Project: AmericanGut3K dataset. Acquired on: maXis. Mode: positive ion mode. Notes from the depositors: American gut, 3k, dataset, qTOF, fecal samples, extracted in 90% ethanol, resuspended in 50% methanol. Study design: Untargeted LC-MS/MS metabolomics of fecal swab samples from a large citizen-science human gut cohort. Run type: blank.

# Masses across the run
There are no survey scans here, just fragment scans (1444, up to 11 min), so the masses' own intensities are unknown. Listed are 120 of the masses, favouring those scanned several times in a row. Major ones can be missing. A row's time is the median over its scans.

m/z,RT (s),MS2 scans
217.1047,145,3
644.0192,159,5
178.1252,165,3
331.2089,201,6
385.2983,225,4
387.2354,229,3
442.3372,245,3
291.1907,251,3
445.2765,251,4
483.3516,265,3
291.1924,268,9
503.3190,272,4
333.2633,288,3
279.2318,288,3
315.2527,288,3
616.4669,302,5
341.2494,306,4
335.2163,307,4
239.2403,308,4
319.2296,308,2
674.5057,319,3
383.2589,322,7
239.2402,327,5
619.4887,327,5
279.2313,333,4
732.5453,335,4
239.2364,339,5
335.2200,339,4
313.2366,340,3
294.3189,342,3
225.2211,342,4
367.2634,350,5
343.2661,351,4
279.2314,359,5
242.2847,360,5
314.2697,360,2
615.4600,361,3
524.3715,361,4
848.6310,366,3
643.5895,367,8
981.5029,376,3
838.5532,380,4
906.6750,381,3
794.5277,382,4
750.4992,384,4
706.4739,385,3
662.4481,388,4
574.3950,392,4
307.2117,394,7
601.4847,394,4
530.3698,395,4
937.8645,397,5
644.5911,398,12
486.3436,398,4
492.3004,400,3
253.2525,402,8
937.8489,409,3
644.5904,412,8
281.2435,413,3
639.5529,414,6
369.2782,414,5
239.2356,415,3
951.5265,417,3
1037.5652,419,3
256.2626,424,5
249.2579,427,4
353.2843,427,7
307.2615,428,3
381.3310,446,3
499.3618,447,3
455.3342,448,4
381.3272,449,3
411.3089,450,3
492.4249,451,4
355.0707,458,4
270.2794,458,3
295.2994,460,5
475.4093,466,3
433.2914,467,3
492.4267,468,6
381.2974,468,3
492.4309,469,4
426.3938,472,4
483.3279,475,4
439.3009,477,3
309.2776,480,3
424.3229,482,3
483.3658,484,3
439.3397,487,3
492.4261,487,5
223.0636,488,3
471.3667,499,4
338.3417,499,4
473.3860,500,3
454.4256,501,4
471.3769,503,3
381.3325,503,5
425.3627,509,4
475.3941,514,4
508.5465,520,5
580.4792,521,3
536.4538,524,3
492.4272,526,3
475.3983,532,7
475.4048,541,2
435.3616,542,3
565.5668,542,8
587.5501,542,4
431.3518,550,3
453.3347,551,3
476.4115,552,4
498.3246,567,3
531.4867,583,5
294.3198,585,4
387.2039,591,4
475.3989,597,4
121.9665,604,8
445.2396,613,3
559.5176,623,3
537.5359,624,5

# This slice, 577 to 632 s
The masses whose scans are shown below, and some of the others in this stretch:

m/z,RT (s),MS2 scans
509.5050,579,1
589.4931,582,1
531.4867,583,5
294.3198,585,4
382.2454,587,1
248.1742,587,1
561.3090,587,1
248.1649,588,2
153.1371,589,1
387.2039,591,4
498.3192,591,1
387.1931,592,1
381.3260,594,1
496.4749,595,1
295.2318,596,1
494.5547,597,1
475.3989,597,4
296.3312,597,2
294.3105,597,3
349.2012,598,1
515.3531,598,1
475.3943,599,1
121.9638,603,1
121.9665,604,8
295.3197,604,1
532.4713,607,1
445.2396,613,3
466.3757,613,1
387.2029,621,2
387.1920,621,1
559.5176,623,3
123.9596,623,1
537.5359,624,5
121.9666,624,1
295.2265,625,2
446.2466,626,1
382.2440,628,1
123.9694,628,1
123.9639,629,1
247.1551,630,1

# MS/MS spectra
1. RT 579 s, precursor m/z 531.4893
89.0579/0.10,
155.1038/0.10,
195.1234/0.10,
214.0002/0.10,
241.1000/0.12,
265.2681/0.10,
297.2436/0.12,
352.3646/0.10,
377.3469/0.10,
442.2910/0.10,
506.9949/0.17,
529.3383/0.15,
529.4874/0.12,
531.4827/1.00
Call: Ion formula probably C32H64N2NaO2+. Another ion of the same compound would help confirm this.

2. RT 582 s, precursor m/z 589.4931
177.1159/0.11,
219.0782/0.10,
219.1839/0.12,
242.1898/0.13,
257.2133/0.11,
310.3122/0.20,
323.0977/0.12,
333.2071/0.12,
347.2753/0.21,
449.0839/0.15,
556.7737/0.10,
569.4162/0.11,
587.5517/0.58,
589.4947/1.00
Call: Formula: undetermined. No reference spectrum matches.

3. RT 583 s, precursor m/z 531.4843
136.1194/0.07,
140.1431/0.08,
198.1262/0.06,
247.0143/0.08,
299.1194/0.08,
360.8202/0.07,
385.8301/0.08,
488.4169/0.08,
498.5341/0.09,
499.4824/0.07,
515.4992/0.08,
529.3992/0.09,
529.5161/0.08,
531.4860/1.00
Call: Ion formula probably C32H64N2NaO2+. Another ion of the same compound would help confirm this.

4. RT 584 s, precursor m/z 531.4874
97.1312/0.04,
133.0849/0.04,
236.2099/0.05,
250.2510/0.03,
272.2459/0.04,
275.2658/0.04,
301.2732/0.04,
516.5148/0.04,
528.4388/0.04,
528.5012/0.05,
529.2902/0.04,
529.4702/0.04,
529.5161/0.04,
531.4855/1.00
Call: Ion formula probably C32H64N2NaO2+. Another ion of the same compound would help confirm this.

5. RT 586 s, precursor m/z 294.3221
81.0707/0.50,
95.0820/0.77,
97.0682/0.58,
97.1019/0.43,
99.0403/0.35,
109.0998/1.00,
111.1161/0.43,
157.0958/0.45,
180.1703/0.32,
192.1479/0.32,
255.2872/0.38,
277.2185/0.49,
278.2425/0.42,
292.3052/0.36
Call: Fragments with one fitting formula: 81.0707 C6H9+. Formula: undetermined. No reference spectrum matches.

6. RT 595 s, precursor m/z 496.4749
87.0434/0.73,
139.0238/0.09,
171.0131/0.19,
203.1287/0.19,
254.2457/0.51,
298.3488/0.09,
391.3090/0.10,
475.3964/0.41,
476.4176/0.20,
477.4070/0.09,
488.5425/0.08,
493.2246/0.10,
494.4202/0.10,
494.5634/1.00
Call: Fragments with one fitting formula: 87.0434 C4H7O2+. Formula: undetermined. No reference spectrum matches.

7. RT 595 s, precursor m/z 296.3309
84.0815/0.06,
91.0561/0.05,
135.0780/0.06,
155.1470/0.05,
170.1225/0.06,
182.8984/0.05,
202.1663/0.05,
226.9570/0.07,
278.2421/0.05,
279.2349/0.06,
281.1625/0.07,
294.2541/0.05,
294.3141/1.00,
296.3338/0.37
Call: Ion formula probably C20H42N+.

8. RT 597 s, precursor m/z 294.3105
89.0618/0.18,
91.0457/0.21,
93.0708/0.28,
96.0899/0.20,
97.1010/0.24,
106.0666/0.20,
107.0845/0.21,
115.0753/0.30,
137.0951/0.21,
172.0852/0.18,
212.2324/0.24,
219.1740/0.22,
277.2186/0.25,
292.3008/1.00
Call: Formula: undetermined. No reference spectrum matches.

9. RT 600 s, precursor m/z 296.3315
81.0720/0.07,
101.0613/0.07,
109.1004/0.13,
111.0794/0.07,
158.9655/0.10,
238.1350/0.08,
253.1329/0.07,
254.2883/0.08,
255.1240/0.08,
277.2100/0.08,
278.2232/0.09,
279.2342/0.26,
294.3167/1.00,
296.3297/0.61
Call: Ion formula probably C20H42N+.

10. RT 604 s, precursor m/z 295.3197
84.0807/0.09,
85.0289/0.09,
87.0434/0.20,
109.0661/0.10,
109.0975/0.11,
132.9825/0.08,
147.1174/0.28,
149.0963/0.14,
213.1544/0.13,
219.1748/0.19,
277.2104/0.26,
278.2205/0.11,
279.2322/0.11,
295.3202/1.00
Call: Fragments with one fitting formula: 87.0434 C4H7O2+, 85.0289 C4H5O2+, 84.0807 C5H10N+. Formula: undetermined. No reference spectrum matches.

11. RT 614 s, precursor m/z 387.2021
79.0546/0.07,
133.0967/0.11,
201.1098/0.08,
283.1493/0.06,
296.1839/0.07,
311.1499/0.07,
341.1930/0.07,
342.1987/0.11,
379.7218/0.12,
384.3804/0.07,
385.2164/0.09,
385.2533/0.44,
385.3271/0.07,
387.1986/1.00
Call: Fragments with one fitting formula: 133.0967 C5H13N2O2+, 79.0546 C6H7+. Formula: undetermined. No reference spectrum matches.

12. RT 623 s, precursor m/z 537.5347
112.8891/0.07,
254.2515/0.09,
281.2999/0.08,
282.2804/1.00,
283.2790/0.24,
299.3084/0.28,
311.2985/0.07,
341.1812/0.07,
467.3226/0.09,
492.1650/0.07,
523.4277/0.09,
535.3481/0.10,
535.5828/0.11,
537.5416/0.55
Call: Formula: undetermined. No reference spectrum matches.

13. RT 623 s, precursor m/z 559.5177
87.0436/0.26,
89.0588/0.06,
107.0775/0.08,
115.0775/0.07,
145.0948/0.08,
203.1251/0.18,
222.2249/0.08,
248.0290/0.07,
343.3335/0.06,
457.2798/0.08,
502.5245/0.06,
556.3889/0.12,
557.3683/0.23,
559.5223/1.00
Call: Fragments with one fitting formula: 89.0588 C4H9O2+, 87.0436 C4H7O2+. Formula: undetermined. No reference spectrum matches.

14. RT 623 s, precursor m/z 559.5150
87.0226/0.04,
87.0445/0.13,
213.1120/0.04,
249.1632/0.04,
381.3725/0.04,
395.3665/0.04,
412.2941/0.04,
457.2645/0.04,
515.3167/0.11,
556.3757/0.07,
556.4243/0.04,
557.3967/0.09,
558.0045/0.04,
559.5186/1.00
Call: Ion formula probably C34H68N2NaO2+. Another ion of the same compound would help confirm this.

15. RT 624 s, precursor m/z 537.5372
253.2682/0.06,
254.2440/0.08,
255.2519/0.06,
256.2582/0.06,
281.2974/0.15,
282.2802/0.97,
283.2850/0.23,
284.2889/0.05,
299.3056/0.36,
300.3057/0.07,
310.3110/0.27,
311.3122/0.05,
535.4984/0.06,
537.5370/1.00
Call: Ion C34H69N2O2+, likely [M+H]+ of C34H68N2O2; structure open. This scan alone may not settle the call.
Peak formulas, by exact mass: m/z 537.5370 C34H69N2O2+ (precursor); m/z 310.3110 C20H40NO+; m/z 299.3056 C18H39N2O+; m/z 282.2802 C18H36NO+
Ranked candidates for C34H68N2O2 [M+H]+: 0.45 N-[2-(hexadecanoylamino)ethyl]hexadecanamide, CCCCCCCCCCCCCCCC(=O)NCCNC(=O)CCCCCCCCCCCCCCC; 0.55 something else

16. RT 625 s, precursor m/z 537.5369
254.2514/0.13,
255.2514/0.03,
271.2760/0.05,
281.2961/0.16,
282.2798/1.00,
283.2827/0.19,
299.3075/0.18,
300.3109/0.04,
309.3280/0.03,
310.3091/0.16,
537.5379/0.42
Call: Ion C34H69N2O2+, likely [M+H]+ of C34H68N2O2; structure open. This scan alone may not settle the call.
Peak formulas, by exact mass: m/z 537.5379 C34H69N2O2+ (precursor); m/z 310.3091 C20H40NO+; m/z 282.2798 C18H36NO+; m/z 281.2961 C18H37N2+
Ranked candidates for C34H68N2O2 [M+H]+: 0.45 N-[2-(hexadecanoylamino)ethyl]hexadecanamide, CCCCCCCCCCCCCCCC(=O)NCCNC(=O)CCCCCCCCCCCCCCC; 0.55 something else

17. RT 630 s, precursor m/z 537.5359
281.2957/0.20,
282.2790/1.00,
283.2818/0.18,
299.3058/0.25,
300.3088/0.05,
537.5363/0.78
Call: Tentatively N-[2-(hexadecanoylamino)ethyl]hexadecanamide, CCCCCCCCCCCCCCCC(=O)NCCNC(=O)CCCCCCCCCCCCCCC or a related isomer (C34H68N2O2, [M+H]+). Class: Fatty Acyls.
Peak formulas, by exact mass: m/z 537.5363 C34H69N2O2+ (precursor); m/z 299.3058 C18H39N2O+; m/z 282.2790 C18H36NO+; m/z 281.2957 C18H37N2+

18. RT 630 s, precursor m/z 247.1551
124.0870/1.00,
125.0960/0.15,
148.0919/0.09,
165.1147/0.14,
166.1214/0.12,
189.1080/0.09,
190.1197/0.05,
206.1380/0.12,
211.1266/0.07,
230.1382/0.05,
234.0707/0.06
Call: Ranked ion formulas (unconfirmed): C13H19N4O+, score 0.50; C12H23O5+, score 0.13. Top candidate: [M+H]+ of C13H18N4O. If C13H19N4O+: fragments: 166.1214 C10H16NO+, 125.0960 C8H13O+, 124.0870 C6H10N3+. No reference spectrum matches.

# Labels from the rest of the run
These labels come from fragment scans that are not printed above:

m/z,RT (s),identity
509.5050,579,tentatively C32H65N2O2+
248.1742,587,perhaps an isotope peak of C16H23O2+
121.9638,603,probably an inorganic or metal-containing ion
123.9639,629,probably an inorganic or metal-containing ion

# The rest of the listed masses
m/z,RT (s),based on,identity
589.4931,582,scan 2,no label
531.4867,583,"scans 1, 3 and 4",tentatively C32H64N2NaO2+
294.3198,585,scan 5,no label
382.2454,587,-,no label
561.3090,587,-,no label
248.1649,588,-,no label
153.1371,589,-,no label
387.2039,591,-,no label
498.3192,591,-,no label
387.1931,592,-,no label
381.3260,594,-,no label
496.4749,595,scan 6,no label
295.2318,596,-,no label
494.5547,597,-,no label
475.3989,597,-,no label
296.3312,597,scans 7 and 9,tentatively C20H42N+
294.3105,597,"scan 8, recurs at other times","no label (perhaps background, or a peak's tail)"
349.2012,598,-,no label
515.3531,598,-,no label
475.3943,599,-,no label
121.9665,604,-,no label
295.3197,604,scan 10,no label
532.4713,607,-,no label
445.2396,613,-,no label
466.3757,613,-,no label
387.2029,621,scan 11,no label
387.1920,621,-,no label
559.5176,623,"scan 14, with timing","probably [M+Na]+ of the molecule that gives 537.5359 (tentatively N-[2-(hexadecanoylamino)ethyl]hexadecanamide or an isomer), usually a lab contaminant"
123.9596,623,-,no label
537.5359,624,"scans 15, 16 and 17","tentatively N-[2-(hexadecanoylamino)ethyl]hexadecanamide or an isomer, C34H68N2O2 [M+H]+, usually a lab contaminant"
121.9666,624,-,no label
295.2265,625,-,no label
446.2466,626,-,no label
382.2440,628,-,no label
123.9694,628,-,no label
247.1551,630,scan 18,no label

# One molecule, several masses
- At 624 s, 2 masses probably come from one molecule, tentatively N-[2-(hexadecanoylamino)ethyl]hexadecanamide or an isomer (C34H68N2O2), usually a lab contaminant: 537.5359 [M+H]+ and 559.5176 [M+Na]+.